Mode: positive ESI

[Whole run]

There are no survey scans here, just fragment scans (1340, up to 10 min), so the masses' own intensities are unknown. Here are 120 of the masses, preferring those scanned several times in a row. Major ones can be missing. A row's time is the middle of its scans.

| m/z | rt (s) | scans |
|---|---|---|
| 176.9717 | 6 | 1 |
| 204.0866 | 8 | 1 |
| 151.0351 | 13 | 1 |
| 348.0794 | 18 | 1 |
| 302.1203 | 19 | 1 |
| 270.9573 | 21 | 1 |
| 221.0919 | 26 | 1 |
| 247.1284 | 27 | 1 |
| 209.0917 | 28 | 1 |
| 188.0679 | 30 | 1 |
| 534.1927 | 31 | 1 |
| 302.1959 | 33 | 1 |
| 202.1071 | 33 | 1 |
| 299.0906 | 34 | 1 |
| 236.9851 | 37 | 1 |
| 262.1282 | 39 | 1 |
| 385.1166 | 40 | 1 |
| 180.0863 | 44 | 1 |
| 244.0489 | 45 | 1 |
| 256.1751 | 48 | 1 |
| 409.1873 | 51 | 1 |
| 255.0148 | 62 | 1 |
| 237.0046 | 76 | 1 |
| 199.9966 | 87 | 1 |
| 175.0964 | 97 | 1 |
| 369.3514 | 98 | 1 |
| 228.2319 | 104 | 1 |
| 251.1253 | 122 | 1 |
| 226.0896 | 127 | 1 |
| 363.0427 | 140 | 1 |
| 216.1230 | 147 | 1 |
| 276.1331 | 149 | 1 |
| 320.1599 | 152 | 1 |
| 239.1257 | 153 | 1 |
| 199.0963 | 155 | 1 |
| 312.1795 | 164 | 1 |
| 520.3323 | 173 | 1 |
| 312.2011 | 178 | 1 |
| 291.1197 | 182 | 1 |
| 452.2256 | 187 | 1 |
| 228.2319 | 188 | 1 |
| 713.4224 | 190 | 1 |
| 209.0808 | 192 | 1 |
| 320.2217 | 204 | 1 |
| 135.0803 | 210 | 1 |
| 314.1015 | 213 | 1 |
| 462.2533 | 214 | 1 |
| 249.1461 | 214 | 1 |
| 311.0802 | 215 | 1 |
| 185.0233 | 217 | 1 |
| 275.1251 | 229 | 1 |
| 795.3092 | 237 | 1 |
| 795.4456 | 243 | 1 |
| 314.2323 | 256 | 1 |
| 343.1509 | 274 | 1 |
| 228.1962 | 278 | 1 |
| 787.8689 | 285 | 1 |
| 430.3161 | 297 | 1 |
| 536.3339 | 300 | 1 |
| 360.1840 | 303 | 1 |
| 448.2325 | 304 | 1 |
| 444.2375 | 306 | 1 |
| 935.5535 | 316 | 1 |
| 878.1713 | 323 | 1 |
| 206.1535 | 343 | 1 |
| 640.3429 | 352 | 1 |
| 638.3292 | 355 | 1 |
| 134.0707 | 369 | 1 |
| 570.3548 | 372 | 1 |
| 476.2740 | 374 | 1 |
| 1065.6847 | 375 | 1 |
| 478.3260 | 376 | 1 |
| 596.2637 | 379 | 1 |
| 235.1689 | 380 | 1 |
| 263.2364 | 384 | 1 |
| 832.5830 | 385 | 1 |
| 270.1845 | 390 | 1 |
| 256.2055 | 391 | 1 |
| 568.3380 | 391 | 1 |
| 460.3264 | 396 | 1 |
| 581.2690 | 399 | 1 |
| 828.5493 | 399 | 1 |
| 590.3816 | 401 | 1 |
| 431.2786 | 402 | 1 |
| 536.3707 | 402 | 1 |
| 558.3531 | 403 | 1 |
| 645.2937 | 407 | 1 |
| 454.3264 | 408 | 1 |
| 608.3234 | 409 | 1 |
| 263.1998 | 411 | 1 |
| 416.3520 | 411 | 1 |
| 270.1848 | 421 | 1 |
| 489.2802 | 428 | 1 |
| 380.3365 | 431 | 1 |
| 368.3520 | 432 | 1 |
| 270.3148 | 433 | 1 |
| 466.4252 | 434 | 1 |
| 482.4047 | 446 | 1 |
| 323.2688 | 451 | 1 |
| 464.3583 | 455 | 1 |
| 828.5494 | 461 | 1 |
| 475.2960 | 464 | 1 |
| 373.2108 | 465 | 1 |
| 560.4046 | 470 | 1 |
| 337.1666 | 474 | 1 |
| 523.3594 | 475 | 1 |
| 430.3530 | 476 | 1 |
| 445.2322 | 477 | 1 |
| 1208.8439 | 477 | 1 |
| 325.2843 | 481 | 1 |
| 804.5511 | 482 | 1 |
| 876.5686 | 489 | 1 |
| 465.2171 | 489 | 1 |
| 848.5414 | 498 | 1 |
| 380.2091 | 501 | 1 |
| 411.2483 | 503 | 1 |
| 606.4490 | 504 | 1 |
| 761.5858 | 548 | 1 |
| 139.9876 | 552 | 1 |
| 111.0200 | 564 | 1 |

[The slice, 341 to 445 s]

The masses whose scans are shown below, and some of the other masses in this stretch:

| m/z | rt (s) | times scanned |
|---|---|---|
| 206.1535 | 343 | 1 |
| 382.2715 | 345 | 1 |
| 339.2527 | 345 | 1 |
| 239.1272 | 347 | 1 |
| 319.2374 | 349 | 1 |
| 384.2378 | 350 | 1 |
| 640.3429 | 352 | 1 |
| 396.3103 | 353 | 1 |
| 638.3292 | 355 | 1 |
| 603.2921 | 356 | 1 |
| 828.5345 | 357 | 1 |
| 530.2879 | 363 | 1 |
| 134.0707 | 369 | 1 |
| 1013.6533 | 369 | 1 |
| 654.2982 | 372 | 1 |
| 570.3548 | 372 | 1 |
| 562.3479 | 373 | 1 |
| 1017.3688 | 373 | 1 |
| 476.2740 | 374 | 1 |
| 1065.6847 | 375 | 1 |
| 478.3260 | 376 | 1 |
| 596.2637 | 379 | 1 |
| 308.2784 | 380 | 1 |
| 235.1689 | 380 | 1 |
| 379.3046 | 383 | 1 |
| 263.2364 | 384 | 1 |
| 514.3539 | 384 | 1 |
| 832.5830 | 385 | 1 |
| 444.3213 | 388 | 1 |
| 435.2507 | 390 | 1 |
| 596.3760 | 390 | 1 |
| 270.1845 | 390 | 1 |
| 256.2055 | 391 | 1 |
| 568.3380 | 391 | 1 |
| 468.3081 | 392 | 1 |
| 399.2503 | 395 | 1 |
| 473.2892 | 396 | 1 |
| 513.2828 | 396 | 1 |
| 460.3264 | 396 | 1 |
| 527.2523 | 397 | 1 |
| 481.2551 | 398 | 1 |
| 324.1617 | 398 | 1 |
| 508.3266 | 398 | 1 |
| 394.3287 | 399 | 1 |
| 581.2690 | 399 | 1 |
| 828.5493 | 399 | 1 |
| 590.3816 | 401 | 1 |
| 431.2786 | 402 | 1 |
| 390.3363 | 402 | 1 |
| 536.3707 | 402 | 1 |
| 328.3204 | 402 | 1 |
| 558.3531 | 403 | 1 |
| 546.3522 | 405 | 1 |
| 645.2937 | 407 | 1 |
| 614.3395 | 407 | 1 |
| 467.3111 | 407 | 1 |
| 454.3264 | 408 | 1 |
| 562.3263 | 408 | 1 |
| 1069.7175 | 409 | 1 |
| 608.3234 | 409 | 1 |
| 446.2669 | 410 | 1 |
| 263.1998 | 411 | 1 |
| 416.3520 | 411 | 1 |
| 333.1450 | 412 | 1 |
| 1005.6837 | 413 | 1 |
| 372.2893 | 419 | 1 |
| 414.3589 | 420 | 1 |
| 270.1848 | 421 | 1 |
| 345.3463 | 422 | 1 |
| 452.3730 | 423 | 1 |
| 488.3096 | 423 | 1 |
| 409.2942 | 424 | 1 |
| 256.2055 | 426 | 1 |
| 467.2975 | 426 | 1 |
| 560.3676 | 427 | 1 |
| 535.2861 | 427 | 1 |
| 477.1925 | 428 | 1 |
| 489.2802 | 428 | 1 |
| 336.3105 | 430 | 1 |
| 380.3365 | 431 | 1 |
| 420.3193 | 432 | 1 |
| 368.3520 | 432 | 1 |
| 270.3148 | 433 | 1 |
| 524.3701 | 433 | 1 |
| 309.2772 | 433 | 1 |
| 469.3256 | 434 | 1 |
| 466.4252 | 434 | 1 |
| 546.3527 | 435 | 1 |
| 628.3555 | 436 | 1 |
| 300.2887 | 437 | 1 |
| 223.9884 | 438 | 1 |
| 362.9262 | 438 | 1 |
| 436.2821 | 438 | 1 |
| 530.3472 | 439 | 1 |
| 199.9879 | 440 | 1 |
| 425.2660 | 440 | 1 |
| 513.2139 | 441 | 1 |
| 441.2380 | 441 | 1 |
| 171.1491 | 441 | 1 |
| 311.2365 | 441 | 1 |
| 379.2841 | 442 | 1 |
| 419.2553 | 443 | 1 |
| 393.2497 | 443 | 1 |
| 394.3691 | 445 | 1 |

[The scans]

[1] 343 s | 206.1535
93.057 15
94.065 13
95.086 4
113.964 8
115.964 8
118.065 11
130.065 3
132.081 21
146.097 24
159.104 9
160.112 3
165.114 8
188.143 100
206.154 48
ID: Likely formula C13H19NO ([M+H]+, ion C13H20NO+). Confidence 0.96.
Fragment ions: 206.154: precursor; 188.143: C13H18N+; 146.097: C10H12N+; 132.081: C9H10N+; 118.065: C8H8N+; 94.065: C6H8N+; 93.057: C6H7N+•

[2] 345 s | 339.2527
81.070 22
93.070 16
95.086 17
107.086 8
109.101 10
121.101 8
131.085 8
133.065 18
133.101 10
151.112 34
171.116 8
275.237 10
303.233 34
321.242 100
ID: Likely formula C20H34O4 ([M+H]+, ion C20H35O4+). Confidence 0.77.
Fragment ions: 321.242: C20H33O3+; 303.233: C20H31O2+; 275.237: C19H31O+; 171.116: C13H15+; 151.112: C10H15O+; 133.101: C10H13+; 133.065: C9H9O+; 131.085: C10H11+; 121.101: C9H13+; 109.101: C8H13+; 107.086: C8H11+; 95.086: C7H11+; 93.070: C7H9+; 81.070: C6H9+

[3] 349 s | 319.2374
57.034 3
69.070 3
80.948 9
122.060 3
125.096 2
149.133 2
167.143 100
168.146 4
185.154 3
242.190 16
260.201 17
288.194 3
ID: Best formula C19H30N2O2 as [M+H]+; not identified further.
Fragment ions: 260.201: C17H26NO+; 242.190: C17H24N+; 167.143: C11H19O+

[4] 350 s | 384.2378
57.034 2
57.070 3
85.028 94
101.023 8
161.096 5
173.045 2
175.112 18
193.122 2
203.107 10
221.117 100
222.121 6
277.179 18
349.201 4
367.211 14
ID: Best ion formula, uncertain: C20H34NO6+. Confidence 0.72.
Fragment ions: 367.211: C20H31O6+; 277.179: C17H25O3+; 221.117: C13H17O3+; 203.107: C13H15O2+; 175.112: C12H15O+; 161.096: C11H13O+; 101.023: C4H5O3+; 85.028: C4H5O2+

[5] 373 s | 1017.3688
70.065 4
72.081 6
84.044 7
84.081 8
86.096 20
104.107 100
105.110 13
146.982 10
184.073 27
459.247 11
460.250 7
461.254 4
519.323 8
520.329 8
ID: Fragments with one fitting formula: 104.107 C5H14NO+, 86.096 C5H12N+, 84.081 C5H10N+, 84.044 C4H6NO+, 72.081 C4H10N+. No formula scored well. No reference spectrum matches.

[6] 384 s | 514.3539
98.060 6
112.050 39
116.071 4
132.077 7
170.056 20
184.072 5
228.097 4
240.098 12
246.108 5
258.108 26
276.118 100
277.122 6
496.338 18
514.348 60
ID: Fragments with one fitting formula: 170.056 C6H8N3O3+, 112.050 C4H6N3O+, 98.060 C5H8NO+. No formula scored well. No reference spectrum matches.

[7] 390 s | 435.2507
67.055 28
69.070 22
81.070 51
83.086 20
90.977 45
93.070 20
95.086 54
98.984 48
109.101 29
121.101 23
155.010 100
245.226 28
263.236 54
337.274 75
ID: Likely formula C21H39O7P ([M+H]+, ion C21H40O7P+). Confidence 0.92.
Fragment ions: 337.274: C21H37O3+; 263.236: C18H31O+; 245.226: C18H29+; 155.010: C3H8O5P+; 121.101: C9H13+; 109.101: C8H13+; 98.984: H4O4P+; 95.086: C7H11+; 93.070: C7H9+; 83.086: C6H11+; 81.070: C6H9+; 69.070: C5H9+; 67.055: C5H7+

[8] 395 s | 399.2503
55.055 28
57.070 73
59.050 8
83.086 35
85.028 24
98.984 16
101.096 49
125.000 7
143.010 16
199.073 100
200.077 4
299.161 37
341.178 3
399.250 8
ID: Likely Tri(butoxyethyl)phosphate, CCCCOCCOP(=O)(OCCOCCCC)OCCOCCCC (C18H39O7P, [M+H]+). Confidence 0.86.
Fragment ions: 399.250: precursor; 299.161: C12H28O6P+; 199.073: C6H16O5P+; 143.010: C2H8O5P+; 125.000: C2H6O4P+; 101.096: C6H13O+; 98.984: H4O4P+; 85.028: C4H5O2+; 83.086: C6H11+; 59.050: C3H7O+; 57.070: C4H9+; 55.055: C4H7+
Structure candidates for C18H39O7P [M+H]+, most likely first: Tri(butoxyethyl)phosphate, CCCCOCCOP(=O)(OCCOCCCC)OCCOCCCC (0.86); something else (0.14)

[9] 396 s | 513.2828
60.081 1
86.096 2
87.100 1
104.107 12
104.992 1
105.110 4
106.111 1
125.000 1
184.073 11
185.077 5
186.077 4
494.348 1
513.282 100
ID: Fragments with one fitting formula: 104.107 C5H14NO+, 86.096 C5H12N+, 60.081 C3H10N+. No formula scored well. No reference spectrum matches.

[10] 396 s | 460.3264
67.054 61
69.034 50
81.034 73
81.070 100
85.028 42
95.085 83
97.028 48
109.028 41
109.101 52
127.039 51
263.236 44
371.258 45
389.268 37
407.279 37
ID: Tentatively the lipid FA 18:2 ester of glucose (C24H42O7, [M+NH4]+). Confidence 0.51.
Fragment ions: 407.279: C24H39O5+; 389.268: C24H37O4+; 371.258: C24H35O3+; 263.236: C18H31O+; 127.039: C6H7O3+; 109.101: C8H13+; 109.028: C6H5O2+; 97.028: C5H5O2+; 95.085: C7H11+; 85.028: C4H5O2+; 81.070: C6H9+; 81.034: C5H5O+; 69.034: C4H5O+; 67.054: C5H7+

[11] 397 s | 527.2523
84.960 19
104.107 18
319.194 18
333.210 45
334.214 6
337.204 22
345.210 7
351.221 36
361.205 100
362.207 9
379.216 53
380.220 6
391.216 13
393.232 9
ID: Losses from the precursor: C6H8O6 to 351.221. Fragments with one fitting formula: 104.107 C5H14NO+. No formula scored well. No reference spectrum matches.

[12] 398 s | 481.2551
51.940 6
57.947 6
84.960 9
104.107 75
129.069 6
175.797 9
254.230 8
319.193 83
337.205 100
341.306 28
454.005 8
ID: Appears at about the same time as scan 10, and the two masses fit one molecule, C24H42O7, as [M+NH4]+ there and [M+K]+ here. That would make the ion C24H42KO7+.

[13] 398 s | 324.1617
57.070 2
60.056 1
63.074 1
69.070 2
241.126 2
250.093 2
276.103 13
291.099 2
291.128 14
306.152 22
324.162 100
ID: Losses from the precursor: H2O to 306.152. Fragments with one fitting formula: 69.070 C5H9+, 57.070 C4H9+. No formula scored well. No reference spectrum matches.

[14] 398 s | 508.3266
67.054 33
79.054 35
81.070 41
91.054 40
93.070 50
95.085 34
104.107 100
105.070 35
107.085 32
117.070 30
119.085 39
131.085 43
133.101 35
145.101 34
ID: Best ion formula, uncertain: C28H46NO7+. Confidence 0.89.
Fragment ions: 145.101: C11H13+; 133.101: C10H13+; 131.085: C10H11+; 119.085: C9H11+; 117.070: C9H9+; 107.085: C8H11+; 105.070: C8H9+; 104.107: C5H14NO+; 95.085: C7H11+; 93.070: C7H9+; 91.054: C7H7+; 81.070: C6H9+; 79.054: C6H7+; 67.054: C5H7+

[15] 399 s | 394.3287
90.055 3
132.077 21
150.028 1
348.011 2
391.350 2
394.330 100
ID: The ion is C22H45NNaO3+. This ion alone may not settle the call.

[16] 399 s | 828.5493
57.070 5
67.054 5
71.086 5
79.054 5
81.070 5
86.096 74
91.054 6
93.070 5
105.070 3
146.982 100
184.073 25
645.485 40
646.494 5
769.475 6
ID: Likely formula C46H80NO8P ([M+Na]+, ion C46H80NNaO8P+). Confidence 0.83. Class: Glycerophospholipids.
Fragment ions: 769.475: C43H71NaO8P+; 146.982: C2H5NaO4P+; 93.070: C7H9+; 91.054: C7H7+; 86.096: C5H12N+; 81.070: C6H9+; 79.054: C6H7+; 71.086: C5H11+; 67.054: C5H7+; 57.070: C4H9+

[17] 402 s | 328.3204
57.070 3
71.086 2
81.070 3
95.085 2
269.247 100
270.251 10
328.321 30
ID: Tentatively trimethyl(2-pentadecanoyloxyethyl)azanium, CCCCCCCCCCCCCCC(=O)OCC[N+](C)(C)C or a related isomer (C20H42NO2, [M]+). Confidence 0.57.
Fragment ions: 328.321: precursor; 269.247: C17H33O2+

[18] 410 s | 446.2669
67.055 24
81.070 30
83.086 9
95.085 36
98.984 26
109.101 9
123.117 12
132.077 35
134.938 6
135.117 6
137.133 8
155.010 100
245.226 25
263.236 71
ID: Fragments with one fitting formula: 137.133 C10H17+, 135.117 C10H15+, 123.117 C9H15+, 109.101 C8H13+, 95.085 C7H11+, 83.086 C6H11+, 81.070 C6H9+, 67.055 C5H7+. No formula scored well. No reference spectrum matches.

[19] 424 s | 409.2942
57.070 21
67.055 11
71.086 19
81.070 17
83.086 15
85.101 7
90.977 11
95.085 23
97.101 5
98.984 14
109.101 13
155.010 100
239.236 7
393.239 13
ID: Best ion formula, uncertain: C24H41O5+. A better scan would help confirm this. Much of the strong signal is not assigned to this ion.

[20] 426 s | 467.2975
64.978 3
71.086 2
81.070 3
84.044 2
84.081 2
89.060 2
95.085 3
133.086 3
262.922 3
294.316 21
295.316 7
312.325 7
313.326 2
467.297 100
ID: Best ion formula, uncertain: C24H44NaO7+. This ion alone may not settle the call.

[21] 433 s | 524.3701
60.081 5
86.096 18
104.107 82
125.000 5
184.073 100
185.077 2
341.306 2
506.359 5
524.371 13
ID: Lipid: LPC 18:0 (C26H54NO7P, [M+H]+).
Fragment ions: 524.371: precursor; 506.359: C26H53NO6P+; 184.073: C5H15NO4P+; 125.000: C2H6O4P+; 104.107: C5H14NO+; 86.096: C5H12N+; 60.081: C3H10N+

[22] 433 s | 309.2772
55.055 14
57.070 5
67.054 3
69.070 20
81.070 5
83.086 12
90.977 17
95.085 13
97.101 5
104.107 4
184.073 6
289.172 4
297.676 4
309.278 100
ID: Fragments with one fitting formula: 104.107 C5H14NO+, 97.101 C7H13+, 95.085 C7H11+, 83.086 C6H11+, 81.070 C6H9+, 69.070 C5H9+, 67.054 C5H7+, 57.070 C4H9+, 55.055 C4H7+. No formula scored well. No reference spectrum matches.

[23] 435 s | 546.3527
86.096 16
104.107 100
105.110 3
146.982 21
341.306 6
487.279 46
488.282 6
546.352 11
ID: Comes out with scan 21, and the two masses fit one molecule, C26H54NO7P, as [M+H]+ there and [M+Na]+ here. That would make the ion C26H54NNaO7P+.
Fragment ions: 546.352: precursor; 487.279: C23H45NaO7P+; 341.306: C21H41O3+; 146.982: C2H5NaO4P+; 104.107: C5H14NO+; 86.096: C5H12N+

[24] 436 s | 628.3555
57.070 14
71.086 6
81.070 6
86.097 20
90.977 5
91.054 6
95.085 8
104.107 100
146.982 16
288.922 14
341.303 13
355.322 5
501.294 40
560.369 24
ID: Fragments with one fitting formula: 104.107 C5H14NO+, 95.085 C7H11+, 91.054 C7H7+, 86.097 C5H12N+, 81.070 C6H9+, 71.086 C5H11+, 57.070 C4H9+. Tentative formulas, best first: C30H56NNaO9P+, score 0.11. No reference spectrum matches.

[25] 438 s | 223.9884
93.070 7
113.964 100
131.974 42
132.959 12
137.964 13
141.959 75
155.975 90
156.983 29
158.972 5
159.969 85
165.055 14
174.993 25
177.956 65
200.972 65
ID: Likely inorganic or metal-containing ion. Confidence 0.80.

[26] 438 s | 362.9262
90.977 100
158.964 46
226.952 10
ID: Likely salt cluster ion. Confidence 0.94.

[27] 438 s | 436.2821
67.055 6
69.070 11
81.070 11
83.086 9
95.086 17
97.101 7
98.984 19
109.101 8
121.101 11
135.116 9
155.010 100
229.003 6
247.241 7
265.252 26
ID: Best ion formula, uncertain: C21H43NO6P+. Confidence 0.89.
Fragment ions: 265.252: C18H33O+; 247.241: C18H31+; 155.010: C3H8O5P+; 135.116: C10H15+; 121.101: C9H13+; 109.101: C8H13+; 98.984: H4O4P+; 97.101: C7H13+; 95.086: C7H11+; 83.086: C6H11+; 81.070: C6H9+; 69.070: C5H9+; 67.055: C5H7+

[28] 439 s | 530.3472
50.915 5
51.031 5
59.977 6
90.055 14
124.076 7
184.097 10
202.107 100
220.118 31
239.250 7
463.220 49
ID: Fragments with one fitting formula: 124.076 C7H10NO+, 90.055 C3H8NO2+. No formula scored well. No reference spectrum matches.

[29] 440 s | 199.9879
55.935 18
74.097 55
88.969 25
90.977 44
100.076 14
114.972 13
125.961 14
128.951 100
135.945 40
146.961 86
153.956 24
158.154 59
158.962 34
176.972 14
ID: Likely inorganic or metal-containing ion. Confidence 0.80.

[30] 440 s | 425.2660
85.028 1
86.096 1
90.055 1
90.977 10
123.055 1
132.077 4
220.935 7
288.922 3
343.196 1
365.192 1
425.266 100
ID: Best ion formula, uncertain: C20H42O7P+. A better scan would help confirm this.

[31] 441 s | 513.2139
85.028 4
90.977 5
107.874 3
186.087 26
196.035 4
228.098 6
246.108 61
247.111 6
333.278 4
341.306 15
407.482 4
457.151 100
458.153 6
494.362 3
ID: Best ion formula, uncertain: C23H40NaO7P2+. This ion alone may not settle the call.

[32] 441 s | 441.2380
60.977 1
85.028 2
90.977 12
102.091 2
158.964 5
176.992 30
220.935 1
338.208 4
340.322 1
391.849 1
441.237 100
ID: Tentatively CPA(18:1(9Z)/0:0), CCCCCCCCC=CCCCCCCCC(=O)OCC1COP(=O)(O)O1 or a related isomer (C21H39O6P, [M+Na]+). A better scan would help confirm this. Confidence 0.64.
Fragment ions: 441.237: precursor; 176.992: C3H7NaO5P+; 85.028: C4H5O2+

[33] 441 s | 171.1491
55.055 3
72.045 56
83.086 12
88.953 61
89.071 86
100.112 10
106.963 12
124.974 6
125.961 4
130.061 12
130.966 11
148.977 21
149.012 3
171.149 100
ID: Likely formula C9H18N2O ([M+H]+, ion C9H19N2O+). Confidence 0.88.
Fragment ions: 171.149: precursor; 100.112: C6H14N+; 89.071: C3H9N2O+; 83.086: C6H11+; 72.045: C3H6NO+
Structure candidates for C9H18N2O [M+H]+, most likely first: 3-Cyclohexyl-1,1-dimethylurea, CN(C)C(=O)NC1CCCCC1 (0.32); 1-Cyclohexyl-3-ethylurea, CCNC(=O)NC1CCCCC1 (0.04); something else (0.64)

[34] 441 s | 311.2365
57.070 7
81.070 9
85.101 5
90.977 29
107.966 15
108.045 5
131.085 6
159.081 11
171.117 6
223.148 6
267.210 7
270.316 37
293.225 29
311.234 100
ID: Losses from the precursor: H2O to 293.225. Fragments with one fitting formula: 171.117 C13H15+, 131.085 C10H11+, 108.045 C6H6NO+, 85.101 C6H13+, 81.070 C6H9+, 57.070 C4H9+. No formula scored well. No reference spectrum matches.

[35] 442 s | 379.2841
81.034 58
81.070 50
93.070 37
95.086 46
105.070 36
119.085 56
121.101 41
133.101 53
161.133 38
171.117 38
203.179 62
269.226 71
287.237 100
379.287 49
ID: Likely formula C23H38O4 ([M+H]+, ion C23H39O4+). Confidence 0.98.
Fragment ions: 379.287: precursor; 287.237: C20H31O+; 269.226: C20H29+; 203.179: C15H23+; 171.117: C13H15+; 161.133: C12H17+; 133.101: C10H13+; 121.101: C9H13+; 119.085: C9H11+; 105.070: C8H9+; 95.086: C7H11+; 93.070: C7H9+; 81.070: C6H9+; 81.034: C5H5O+

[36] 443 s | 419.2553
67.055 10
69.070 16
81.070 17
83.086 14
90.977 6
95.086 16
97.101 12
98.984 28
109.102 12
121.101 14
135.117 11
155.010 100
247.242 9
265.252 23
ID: Appears at about the same time as scan 32, and the two masses fit one molecule, C21H39O6P, as [M+Na]+ there and [M+H]+ here. Tentatively CPA(18:1(9Z)/0:0), CCCCCCCCC=CCCCCCCCC(=O)OCC1COP(=O)(O)O1 or a related isomer (C21H39O6P, [M+H]+). Confidence 0.50.
Fragment ions: 265.252: C18H33O+; 247.242: C18H31+; 155.010: C3H8O5P+; 135.117: C10H15+; 121.101: C9H13+; 109.102: C8H13+; 98.984: H4O4P+; 97.101: C7H13+; 95.086: C7H11+; 83.086: C6H11+; 81.070: C6H9+; 69.070: C5H9+; 67.055: C5H7+

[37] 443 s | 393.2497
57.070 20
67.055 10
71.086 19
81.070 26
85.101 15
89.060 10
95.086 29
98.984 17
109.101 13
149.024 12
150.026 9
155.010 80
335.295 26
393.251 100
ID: Fragments with one fitting formula: 109.101 C8H13+, 95.086 C7H11+, 89.060 C4H9O2+, 85.101 C6H13+, 81.070 C6H9+, 71.086 C5H11+, 67.055 C5H7+, 57.070 C4H9+. No formula scored well. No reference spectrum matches.

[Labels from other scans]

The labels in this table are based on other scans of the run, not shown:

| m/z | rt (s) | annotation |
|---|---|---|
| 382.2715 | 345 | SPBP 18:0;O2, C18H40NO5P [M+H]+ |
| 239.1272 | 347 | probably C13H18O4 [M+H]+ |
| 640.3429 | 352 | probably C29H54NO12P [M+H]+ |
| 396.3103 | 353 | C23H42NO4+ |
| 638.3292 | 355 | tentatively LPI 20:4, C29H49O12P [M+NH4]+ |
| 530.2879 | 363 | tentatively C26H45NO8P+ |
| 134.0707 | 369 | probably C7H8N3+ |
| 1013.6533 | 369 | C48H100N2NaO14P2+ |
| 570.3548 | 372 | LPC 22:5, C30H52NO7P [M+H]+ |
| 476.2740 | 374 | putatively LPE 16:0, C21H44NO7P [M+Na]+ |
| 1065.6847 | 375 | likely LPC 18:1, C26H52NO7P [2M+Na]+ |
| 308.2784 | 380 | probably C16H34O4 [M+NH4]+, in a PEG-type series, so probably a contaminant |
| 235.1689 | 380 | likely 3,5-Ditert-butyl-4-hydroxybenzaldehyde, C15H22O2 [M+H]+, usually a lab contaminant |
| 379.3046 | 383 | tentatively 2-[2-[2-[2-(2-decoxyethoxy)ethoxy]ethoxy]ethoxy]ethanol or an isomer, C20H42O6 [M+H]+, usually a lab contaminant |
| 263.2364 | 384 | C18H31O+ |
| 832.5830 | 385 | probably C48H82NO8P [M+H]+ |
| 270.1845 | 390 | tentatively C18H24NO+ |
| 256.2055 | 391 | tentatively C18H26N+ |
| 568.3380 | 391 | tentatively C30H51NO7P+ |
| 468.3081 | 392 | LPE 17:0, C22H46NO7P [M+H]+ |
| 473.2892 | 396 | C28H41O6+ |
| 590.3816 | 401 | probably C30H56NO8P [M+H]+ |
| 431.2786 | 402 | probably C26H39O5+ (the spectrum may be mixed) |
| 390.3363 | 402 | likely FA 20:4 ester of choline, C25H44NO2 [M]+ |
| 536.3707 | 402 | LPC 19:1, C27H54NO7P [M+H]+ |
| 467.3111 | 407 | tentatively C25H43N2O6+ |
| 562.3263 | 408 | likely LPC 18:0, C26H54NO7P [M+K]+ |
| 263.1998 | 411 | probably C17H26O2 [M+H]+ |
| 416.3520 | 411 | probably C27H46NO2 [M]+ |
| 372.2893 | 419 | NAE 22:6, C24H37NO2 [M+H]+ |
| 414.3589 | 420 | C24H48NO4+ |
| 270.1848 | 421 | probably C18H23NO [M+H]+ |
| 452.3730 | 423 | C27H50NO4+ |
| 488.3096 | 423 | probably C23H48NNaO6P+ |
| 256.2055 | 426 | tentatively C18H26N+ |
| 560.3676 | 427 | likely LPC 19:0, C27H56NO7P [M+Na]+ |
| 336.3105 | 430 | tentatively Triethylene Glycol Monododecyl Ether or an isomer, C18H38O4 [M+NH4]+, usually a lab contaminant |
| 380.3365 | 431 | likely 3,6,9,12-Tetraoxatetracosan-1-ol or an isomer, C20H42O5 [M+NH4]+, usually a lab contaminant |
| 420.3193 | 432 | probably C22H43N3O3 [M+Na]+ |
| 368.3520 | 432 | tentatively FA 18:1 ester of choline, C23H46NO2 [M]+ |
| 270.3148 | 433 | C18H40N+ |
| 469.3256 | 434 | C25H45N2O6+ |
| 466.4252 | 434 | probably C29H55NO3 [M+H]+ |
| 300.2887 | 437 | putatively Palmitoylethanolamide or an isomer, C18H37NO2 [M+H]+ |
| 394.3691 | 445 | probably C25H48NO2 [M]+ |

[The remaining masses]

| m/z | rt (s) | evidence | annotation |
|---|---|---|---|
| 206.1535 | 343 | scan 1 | probably C13H19NO [M+H]+ |
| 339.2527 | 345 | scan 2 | probably C20H34O4 [M+H]+ |
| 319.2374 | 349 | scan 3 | probably C19H30N2O2 [M+H]+ |
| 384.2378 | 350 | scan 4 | tentatively C20H34NO6+ |
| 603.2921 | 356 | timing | probably [M+H-H2O]+ of the molecule that gives 638.3292 (tentatively LPI 20:4) |
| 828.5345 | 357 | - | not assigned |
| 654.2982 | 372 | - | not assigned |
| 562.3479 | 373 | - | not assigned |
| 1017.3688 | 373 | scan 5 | not assigned |
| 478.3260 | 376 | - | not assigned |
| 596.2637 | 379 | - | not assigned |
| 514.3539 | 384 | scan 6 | not assigned |
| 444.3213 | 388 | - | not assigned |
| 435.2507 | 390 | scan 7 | probably C21H39O7P [M+H]+ |
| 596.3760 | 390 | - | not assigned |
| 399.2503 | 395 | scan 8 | likely Tri(butoxyethyl)phosphate, C18H39O7P [M+H]+, usually a lab contaminant |
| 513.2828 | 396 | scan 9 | not assigned |
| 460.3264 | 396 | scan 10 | tentatively FA 18:2 ester of glucose, C24H42O7 [M+NH4]+ |
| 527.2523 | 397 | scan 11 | not assigned |
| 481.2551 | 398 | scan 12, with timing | probably [M+K]+ of the molecule that gives 460.3264 (tentatively FA 18:2 ester of glucose) |
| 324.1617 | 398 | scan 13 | not assigned |
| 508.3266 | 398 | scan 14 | tentatively C28H46NO7+ |
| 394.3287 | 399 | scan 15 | probably C22H45NNaO3+ |
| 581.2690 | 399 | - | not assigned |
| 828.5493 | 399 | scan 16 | probably C46H80NO8P [M+Na]+ |
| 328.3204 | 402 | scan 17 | tentatively trimethyl(2-pentadecanoyloxyethyl)azanium or an isomer, C20H42NO2 [M]+ |
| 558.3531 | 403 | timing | probably [M+Na]+ of the molecule that gives 536.3707 (LPC 19:1) |
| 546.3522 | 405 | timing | probably [M+Na]+ of the molecule that gives 562.3263 (likely LPC 18:0) |
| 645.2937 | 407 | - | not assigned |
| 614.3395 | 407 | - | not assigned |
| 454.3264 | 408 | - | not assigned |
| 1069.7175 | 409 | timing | probably [2M+Na]+ of the molecule that gives 562.3263 (likely LPC 18:0) |
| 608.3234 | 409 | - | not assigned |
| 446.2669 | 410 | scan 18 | not assigned |
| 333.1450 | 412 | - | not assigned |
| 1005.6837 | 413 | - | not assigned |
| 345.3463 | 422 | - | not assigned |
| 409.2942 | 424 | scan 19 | tentatively C24H41O5+ (the spectrum may be mixed) |
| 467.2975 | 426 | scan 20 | tentatively C24H44NaO7+ |
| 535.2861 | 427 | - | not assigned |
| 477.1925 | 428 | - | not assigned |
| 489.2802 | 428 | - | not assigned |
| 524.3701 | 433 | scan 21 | LPC 18:0, C26H54NO7P [M+H]+ |
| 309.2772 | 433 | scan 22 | not assigned |
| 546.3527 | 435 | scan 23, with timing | probably [M+Na]+ of the molecule that gives 524.3701 (LPC 18:0) |
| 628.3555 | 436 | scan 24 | not assigned |
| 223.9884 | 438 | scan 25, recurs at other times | probably an inorganic or metal-containing ion (perhaps background, or a peak's tail) |
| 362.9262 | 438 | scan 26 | probably a salt cluster ion |
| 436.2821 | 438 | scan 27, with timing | probably [M+NH4]+ of the molecule that gives 419.2553 (tentatively CPA(18:1(9Z)/0:0) or an isomer) |
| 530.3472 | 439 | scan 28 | not assigned |
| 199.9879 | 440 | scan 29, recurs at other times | probably an inorganic or metal-containing ion (perhaps background, or a peak's tail) |
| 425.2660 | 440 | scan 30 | tentatively C20H42O7P+ |
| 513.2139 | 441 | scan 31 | tentatively C23H40NaO7P2+ |
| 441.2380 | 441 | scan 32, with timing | probably [M+Na]+ of the molecule that gives 419.2553 (tentatively CPA(18:1(9Z)/0:0) or an isomer) |
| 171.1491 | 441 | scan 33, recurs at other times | probably C9H18N2O [M+H]+ (perhaps background, or a peak's tail) |
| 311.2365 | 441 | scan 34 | not assigned |
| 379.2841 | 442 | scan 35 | probably C23H38O4 [M+H]+ |
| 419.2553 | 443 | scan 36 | tentatively CPA(18:1(9Z)/0:0) or an isomer, C21H39O6P [M+H]+ |
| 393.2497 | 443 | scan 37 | not assigned |

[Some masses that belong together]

- At 355 s, 2 masses probably come from one molecule, tentatively LPI 20:4 (C29H49O12P): 638.3292 [M+NH4]+ and 603.2921 [M+H-H2O]+.
- At 396 s, 2 masses probably come from one molecule, tentatively FA 18:2 ester of glucose (C24H42O7): 460.3264 [M+NH4]+ and 481.2551 [M+K]+.
- At 402 s, 2 masses probably come from one molecule, LPC 19:1 (C27H54NO7P): 536.3707 [M+H]+ and 558.3531 [M+Na]+.
- At 408 s, 3 masses probably come from one molecule, likely LPC 18:0 (C26H54NO7P): 562.3263 [M+K]+, 546.3522 [M+Na]+ and 1069.7175 [2M+Na]+.
- At 433 s, 2 masses probably come from one molecule, LPC 18:0 (C26H54NO7P): 524.3701 [M+H]+ and 546.3527 [M+Na]+.
- At 443 s, 3 masses probably come from one molecule, tentatively CPA(18:1(9Z)/0:0) or an isomer (C21H39O6P): 419.2553 [M+H]+, 441.2380 [M+Na]+ and 436.2821 [M+NH4]+.